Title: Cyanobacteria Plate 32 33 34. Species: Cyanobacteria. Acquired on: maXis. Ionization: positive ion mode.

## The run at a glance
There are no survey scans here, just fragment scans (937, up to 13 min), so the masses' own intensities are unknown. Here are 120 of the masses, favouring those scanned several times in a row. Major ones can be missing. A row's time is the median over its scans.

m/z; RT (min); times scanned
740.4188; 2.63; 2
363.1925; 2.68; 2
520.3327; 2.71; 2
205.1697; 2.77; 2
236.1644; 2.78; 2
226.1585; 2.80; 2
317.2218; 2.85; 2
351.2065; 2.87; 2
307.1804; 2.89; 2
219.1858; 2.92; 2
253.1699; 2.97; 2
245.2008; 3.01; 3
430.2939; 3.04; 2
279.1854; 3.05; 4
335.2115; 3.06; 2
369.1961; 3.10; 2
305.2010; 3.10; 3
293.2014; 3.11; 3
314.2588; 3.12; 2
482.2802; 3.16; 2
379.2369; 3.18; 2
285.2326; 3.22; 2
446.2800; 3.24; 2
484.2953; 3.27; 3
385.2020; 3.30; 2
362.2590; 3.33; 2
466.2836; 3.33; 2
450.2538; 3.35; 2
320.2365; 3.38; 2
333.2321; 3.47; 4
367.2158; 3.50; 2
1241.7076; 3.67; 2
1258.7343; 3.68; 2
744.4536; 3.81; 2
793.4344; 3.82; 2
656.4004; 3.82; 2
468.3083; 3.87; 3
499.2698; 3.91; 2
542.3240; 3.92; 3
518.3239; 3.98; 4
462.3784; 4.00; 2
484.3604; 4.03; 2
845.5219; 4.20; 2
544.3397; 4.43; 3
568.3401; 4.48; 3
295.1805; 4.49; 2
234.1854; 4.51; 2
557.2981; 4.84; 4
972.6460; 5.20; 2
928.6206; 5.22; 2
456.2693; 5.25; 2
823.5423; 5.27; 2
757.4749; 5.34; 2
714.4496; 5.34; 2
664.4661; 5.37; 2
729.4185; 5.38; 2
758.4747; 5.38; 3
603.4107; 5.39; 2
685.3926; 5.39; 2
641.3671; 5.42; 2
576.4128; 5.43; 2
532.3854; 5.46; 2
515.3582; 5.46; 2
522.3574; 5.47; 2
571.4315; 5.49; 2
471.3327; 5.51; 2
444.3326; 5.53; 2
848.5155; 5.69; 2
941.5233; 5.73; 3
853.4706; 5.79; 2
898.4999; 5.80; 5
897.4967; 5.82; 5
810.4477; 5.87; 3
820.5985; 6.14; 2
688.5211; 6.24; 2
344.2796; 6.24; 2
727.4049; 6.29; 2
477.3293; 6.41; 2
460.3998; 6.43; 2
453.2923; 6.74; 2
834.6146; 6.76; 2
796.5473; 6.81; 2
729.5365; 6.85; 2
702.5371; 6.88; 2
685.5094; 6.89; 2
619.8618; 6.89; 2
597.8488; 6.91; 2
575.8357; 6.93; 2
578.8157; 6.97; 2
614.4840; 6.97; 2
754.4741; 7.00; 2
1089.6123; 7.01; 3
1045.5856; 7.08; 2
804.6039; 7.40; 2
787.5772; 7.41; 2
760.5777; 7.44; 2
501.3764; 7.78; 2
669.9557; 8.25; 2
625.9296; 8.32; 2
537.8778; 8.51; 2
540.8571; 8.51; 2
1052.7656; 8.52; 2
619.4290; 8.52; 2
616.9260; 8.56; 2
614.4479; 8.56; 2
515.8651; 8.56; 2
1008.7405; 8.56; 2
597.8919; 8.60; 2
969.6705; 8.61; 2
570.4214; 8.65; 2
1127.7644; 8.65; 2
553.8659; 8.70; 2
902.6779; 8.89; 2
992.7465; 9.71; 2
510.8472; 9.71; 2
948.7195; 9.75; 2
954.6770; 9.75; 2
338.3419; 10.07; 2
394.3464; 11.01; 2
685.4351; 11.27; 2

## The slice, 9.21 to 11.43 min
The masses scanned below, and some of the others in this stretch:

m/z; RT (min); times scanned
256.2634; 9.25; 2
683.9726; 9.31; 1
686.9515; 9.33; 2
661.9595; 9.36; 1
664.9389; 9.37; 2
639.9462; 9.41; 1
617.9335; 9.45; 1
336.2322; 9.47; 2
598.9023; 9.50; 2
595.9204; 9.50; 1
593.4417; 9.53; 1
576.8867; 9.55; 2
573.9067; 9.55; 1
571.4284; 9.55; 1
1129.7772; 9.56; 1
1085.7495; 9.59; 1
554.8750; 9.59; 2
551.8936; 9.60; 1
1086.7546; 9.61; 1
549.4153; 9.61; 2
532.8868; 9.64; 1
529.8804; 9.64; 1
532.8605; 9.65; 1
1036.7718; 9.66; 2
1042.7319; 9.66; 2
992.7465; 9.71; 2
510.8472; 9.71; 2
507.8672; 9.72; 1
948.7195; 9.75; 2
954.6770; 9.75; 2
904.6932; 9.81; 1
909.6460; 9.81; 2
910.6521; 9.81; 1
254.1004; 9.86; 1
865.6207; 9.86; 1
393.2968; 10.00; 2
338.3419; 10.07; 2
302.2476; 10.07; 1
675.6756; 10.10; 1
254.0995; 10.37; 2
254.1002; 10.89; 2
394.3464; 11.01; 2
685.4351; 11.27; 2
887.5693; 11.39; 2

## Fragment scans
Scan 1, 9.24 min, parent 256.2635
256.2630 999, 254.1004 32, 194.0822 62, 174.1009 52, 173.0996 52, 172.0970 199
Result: Ion formula probably C16H34NO+.

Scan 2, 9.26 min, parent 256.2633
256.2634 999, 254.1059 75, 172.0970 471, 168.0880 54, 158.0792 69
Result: Ion formula probably C16H34NO+.

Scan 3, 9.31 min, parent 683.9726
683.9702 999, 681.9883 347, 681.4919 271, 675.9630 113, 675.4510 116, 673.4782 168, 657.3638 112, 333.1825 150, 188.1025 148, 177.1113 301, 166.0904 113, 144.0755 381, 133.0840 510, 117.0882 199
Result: No confident formula. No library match.

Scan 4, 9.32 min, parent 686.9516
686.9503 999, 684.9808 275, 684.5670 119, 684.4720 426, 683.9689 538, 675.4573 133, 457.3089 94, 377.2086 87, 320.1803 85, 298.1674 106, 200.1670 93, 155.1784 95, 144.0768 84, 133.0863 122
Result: Low-mass fragments fit 155.1784 C11H23+, 133.0863 C6H13O3+. Often a marker: 133.0863 (polyethylene glycol unit); isomers are possible. No confident formula. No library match.

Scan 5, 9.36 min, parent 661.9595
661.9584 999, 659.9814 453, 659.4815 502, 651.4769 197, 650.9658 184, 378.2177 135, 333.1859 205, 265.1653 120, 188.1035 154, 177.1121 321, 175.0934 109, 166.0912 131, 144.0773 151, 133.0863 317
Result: Low-mass fragments fit 133.0863 C6H13O3+. Often a marker: 133.0863 (polyethylene glycol unit); isomers are possible. No confident formula. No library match.

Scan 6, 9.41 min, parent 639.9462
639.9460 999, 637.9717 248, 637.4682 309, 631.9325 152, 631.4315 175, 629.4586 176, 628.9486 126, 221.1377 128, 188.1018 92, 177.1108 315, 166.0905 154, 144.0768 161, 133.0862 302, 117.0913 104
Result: Low-mass fragments fit 117.0913 C6H13O2+. No confident formula. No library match.

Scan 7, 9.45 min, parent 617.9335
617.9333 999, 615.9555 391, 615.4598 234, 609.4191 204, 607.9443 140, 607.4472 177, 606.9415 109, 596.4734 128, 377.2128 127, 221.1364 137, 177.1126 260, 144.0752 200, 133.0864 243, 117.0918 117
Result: Low-mass fragments fit 133.0864 C6H13O3+, 117.0918 C6H13O2+. Often a marker: 133.0864 (polyethylene glycol unit); isomers are possible. No confident formula. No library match.

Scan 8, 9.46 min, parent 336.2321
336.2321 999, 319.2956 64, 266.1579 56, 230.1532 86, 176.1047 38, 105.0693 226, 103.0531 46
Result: Ion formula probably C23H30NO+.
Fragment ions: 336.2321: C23H30NO+ (precursor); 230.1532: C15H20NO+; 105.0693: C8H9+; 103.0531: C8H7+

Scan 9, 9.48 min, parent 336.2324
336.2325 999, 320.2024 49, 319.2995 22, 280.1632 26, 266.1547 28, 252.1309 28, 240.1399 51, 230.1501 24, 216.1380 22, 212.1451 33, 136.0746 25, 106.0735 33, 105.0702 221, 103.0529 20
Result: Ion formula probably C23H30NO+. This scan alone may not settle the call.
Fragment ions: 336.2325: C23H30NO+ (precursor); 320.2024: C22H26NO+ (CH4 lost); 266.1547: C18H20NO+ (C5H10 lost); 216.1380: C14H18NO+; 136.0746: C8H10NO+; 105.0702: C8H9+

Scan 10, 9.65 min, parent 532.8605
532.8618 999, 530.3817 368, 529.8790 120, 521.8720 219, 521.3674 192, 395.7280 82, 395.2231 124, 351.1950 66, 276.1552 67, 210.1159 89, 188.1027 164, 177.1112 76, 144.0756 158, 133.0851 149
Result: Low-mass fragments fit 144.0756 C5H10N3O2+. No confident formula. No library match.

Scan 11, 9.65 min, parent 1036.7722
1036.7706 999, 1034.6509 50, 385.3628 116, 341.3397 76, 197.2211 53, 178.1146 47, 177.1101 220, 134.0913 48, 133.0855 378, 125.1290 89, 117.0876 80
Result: Ion formula probably C52H110NO18+. This scan alone may not settle the call.

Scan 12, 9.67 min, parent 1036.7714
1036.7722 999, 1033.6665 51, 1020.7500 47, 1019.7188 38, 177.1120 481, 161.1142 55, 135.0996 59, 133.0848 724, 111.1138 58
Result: Likely formula C52H106O18 ([M+NH4]+, ion C52H110NO18+).
Fragment ions: 1036.7722: C52H110NO18+ (precursor); 133.0848: C6H13O3+
Structure candidates for C52H106O18 [M+NH4]+, most likely first: CCCCCCCCCCCCCCCCCCOCCOCCOCCOCCOCCOCCOCCOCCOCCOCCOCCOCCOCCOCCOCCOCCOCCO (48%); none of these (52%)

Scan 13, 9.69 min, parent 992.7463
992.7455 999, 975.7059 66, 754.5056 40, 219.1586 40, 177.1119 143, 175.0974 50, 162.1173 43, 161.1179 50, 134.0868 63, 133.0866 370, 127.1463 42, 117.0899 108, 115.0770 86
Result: Likely formula C50H102O17 ([M+NH4]+, ion C50H106NO17+). This scan alone may not settle the call.
Fragment ions: 992.7455: C50H106NO17+ (precursor); 219.1586: C11H23O4+; 175.0974: C8H15O4+; 161.1179: C8H17O3+; 133.0866: C6H13O3+; 117.0899: C6H13O2+
Structure candidates for C50H102O17 [M+NH4]+, most likely first: CCCCCCCCCCCCCCCCCCOCCOCCOCCOCCOCCOCCOCCOCCOCCOCCOCCOCCOCCOCCOCCOCCO (21%); CC(C)CCCCCCCCCCCCCCCOCCOCCOCCOCCOCCOCCOCCOCCOCCOCCOCCOCCOCCOCCOCCOCCO (3%); none of these (76%)

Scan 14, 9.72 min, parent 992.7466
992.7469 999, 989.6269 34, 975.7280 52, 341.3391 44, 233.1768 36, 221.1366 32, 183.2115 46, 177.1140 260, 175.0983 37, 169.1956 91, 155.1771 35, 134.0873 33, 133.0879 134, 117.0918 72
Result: Ion formula probably C50H106NO17+. This scan alone may not settle the call.
Fragment ions: 992.7469: C50H106NO17+ (precursor); 341.3391: C22H45O2+; 233.1768: C15H23NO+•; 183.2115: C13H27+; 175.0983: C11H13NO+•; 169.1956: C12H25+; 117.0918: C6H13O2+

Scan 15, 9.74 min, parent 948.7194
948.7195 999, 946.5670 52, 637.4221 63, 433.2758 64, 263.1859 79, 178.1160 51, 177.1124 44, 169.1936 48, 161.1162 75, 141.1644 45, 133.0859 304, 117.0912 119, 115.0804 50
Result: [M+NH4]+ of C48H98O16; a weak lead is CCCCCCCCCCCCCCCCCCOCCOCCOCCOCCOCCOCCOCCOCCOCCOCCOCCOCCOCCOCCOCCO or something close to it. Likely class: Organooxygen compounds. This scan alone may not settle the call.
Fragment ions: 948.7195: C48H102NO16+ (precursor); 263.1859: C13H27O5+; 161.1162: C8H17O3+; 141.1644: C10H21+; 133.0859: C6H13O3+; 117.0912: C6H13O2+

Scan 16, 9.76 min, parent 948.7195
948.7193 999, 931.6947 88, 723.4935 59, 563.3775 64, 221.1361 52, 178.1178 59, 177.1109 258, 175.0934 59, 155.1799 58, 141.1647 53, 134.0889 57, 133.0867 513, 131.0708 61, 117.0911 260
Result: [M+NH4]+ of C48H98O16; a weak lead is CCCCCCCCCCCCCCCCCCOCCOCCOCCOCCOCCOCCOCCOCCOCCOCCOCCOCCOCCOCCOCCO or something close to it. Likely class: Organooxygen compounds.
Fragment ions: 948.7193: C48H102NO16+ (precursor); 931.6947: C48H99O16+ (NH3 lost); 155.1799: C11H23+; 141.1647: C10H21+; 133.0867: C6H13O3+; 131.0708: C6H11O3+; 117.0911: C6H13O2+

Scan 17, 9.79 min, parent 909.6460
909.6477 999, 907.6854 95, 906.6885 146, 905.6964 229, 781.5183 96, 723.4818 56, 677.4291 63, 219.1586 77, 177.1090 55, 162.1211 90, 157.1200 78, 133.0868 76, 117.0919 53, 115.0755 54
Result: Ion formula probably C46H94NaO15+. This ion alone may not settle the call.

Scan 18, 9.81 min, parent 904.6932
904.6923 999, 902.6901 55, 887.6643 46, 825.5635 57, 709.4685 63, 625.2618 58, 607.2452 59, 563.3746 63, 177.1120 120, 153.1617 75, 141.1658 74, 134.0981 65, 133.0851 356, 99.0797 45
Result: Ion formula probably C46H98NO15+. This scan alone may not settle the call.

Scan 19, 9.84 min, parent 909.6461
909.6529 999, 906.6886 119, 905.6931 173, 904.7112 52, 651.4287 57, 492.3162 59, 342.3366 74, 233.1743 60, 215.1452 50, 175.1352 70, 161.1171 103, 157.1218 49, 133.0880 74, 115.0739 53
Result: Ion formula probably C46H94NaO15+. This ion alone may not settle the call.

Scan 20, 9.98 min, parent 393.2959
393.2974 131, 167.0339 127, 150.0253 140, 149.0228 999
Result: Likely formula C22H42O4 ([M+Na]+, ion C22H42NaO4+).

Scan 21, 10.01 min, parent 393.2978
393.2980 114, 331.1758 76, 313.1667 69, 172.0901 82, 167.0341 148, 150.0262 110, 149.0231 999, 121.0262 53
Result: Likely formula C22H42O4 ([M+Na]+, ion C22H42NaO4+).

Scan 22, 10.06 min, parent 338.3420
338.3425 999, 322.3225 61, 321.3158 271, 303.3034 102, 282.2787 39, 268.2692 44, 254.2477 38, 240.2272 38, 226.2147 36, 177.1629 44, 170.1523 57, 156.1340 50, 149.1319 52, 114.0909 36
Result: Tentatively the lipid FA 22:1 amide (C22H43NO, [M+H]+).
Fragment ions: 338.3425: C22H44NO+ (precursor); 321.3158: C22H41O+ (NH3 lost); 303.3034: C22H39+ (H2O + NH3 lost); 282.2787: C18H36NO+ (C4H8 lost); 254.2477: C16H32NO+ (C6H12 lost); 177.1629: C13H21+; 149.1319: C11H17+; 114.0909: C6H12NO+

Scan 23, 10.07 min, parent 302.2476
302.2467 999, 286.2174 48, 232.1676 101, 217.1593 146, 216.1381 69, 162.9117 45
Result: Likely formula C20H31NO ([M+H]+, ion C20H32NO+).
Fragment ions: 302.2467: C20H32NO+ (precursor); 286.2174: C19H28NO+ (CH4 lost); 217.1593: C15H21O+ (C5H11N lost); 216.1381: C14H18NO+ (C6H14 lost)
Structure candidates for C20H31NO [M+H]+, most likely first: 2-(2,6-dimethylcyclohexyl)-6-(pentan-3-yliminomethyl)phenol, CCC(CC)N=Cc1cccc(C2C(C)CCCC2C)c1O (8%); (4-octylphenyl)-piperidin-1-ylmethanone, CCCCCCCCc1ccc(C(=O)N2CCCCC2)cc1 (in silico) (4%); none of these (88%)

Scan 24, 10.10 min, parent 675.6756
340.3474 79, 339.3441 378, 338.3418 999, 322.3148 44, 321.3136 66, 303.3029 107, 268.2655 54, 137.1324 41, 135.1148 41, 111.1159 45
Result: Comes out with scan 22, and together they fit one molecule, C22H43NO, as [M+H]+ there and [2M+H]+ here. Likely the lipid FA 22:1 amide (C22H43NO, [2M+H]+). This ion alone may not settle the call.
Fragment ions: 338.3418: C22H44NO+; 321.3136: C22H41O+; 303.3029: C22H39+; 137.1324: C10H17+; 111.1159: C8H15+

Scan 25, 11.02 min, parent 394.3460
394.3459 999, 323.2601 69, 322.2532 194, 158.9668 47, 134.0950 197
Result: Likely formula C28H43N ([M+H]+, ion C28H44N+). Likely class: Benzene and substituted derivatives.
Fragment ions: 394.3459: C28H44N+ (precursor); 323.2601: C23H33N+•; 322.2532: C23H32N+ (C5H12 lost)

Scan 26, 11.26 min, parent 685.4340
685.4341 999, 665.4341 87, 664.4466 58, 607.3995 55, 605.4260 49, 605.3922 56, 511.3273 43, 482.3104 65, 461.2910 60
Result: Ion formula probably C42H63NaO4P+. This ion alone may not settle the call.

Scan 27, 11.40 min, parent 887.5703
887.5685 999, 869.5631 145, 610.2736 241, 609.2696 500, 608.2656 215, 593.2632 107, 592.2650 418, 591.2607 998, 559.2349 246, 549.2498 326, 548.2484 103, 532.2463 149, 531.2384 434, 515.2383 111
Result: Ion formula probably C55H75N4O6+. Likely class: Tetrapyrroles and derivatives. This scan alone may not settle the call.
Fragment ions: 887.5685: C55H75N4O6+ (precursor); 869.5631: C55H73N4O5+ (H2O lost); 609.2696: C35H37N4O6+; 608.2656: C35H36N4O6+•; 591.2607: C35H35N4O5+; 559.2349: C34H31N4O4+; 549.2498: C33H33N4O4+; 531.2384: C33H31N4O3+; 515.2383: C30H33N3O5+•
Structure candidates for C55H74N4O6 [M+H]+, most likely first: Bacteriochlorophyll B, CC=C1c2cc3[nH]c4c(c3C)C(=O)C(C(=O)OC)c4c3nc(cc4[nH]c(cc(n2)C1C)c(C(C)=O)c4C)C(C)C3CCC(=O)OCC=C(C)CCCC(C)CCCC(C)CCCC(C)C (13%); C=Cc1c(=CO)c2cc3nc(c4c5nc(cc6[nH]c(cc1[nH]2)c(C)c6CC)=C(C)C5=C(O)C4C(=O)OC)C(CCC(=O)OCC=C(C)CCCC(C)CCCC(C)CCCC(C)C)C3C (4%); C=Cc1c2[nH]c(c1C)C=C1NC(=C3c4[nH]c(c(C)c4C(=O)C3C(=O)OC)C=c3[nH]c(c(C=O)c3CC)=C2)C(CCC(=O)OCC=C(C)CCCC(C)CCCC(C)CCCC(C)C)C1C (3%); none of these (80%)

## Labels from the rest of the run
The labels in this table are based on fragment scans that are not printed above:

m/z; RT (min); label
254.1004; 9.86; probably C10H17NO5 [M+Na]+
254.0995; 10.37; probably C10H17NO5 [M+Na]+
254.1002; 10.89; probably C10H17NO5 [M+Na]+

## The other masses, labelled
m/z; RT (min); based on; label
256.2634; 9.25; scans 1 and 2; tentatively C16H34NO+
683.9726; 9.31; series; probably a PEG-type polymer or detergent, one of a series with steps of C2H4O
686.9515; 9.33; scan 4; unknown
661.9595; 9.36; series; probably a PEG-type polymer or detergent, one of a series with steps of C2H4O
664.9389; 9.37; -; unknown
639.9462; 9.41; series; probably a PEG-type polymer or detergent, one of a series with steps of C2H4O
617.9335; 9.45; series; probably a PEG-type polymer or detergent, one of a series with steps of C2H4O
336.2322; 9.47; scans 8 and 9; tentatively C23H30NO+
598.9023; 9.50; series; probably a PEG-type polymer or detergent, one of a series with steps of C2H4O
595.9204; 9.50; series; probably a PEG-type polymer or detergent, one of a series with steps of C2H4O
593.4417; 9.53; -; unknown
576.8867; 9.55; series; probably a PEG-type polymer or detergent, one of a series with steps of C2H4O
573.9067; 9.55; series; probably a PEG-type polymer or detergent, one of a series with steps of C2H4O
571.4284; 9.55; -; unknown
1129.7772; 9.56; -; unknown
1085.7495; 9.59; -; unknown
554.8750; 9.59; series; probably a PEG-type polymer or detergent, one of a series with steps of C2H4O
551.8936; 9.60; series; probably a PEG-type polymer or detergent, one of a series with steps of C2H4O
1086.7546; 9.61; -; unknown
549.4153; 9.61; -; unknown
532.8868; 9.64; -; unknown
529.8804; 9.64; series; probably a PEG-type polymer or detergent, one of a series with steps of C2H4O
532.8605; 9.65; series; probably a PEG-type polymer or detergent, one of a series with steps of C2H4O
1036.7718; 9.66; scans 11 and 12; probably C52H106O18 [M+NH4]+
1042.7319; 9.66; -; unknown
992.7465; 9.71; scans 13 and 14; probably C50H102O17 [M+NH4]+
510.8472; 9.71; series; probably a PEG-type polymer or detergent, one of a series with steps of C2H4O
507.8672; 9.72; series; probably a PEG-type polymer or detergent, one of a series with steps of C2H4O
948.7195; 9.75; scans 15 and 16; tentatively CCCCCCCCCCCCCCCCCCOCCOCCOCCOCCOCCOCCOCCOCCOCCOCCOCCOCCOCCOCCOCCO or an isomer, C48H98O16 [M+NH4]+, usually a lab contaminant
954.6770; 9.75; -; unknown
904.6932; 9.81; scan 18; tentatively C46H98NO15+
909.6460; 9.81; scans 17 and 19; tentatively C46H94NaO15+
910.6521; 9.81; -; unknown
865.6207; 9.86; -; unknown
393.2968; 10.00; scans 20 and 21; probably C22H42O4 [M+Na]+
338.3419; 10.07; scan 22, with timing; probably [M+H]+ of the molecule that gives 675.6756 (likely FA 22:1 amide), usually a lab contaminant
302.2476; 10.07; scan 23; probably C20H31NO [M+H]+
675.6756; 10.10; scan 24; likely FA 22:1 amide, C22H43NO [2M+H]+, usually a lab contaminant
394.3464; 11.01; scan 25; probably C28H43N [M+H]+
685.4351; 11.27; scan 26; tentatively C42H63NaO4P+
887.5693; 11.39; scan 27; tentatively C55H75N4O6+

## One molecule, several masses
- At 10.10 min, 2 masses probably come from one molecule, likely FA 22:1 amide (C22H43NO), usually a lab contaminant: 675.6756 [2M+H]+ and 338.3419 [M+H]+.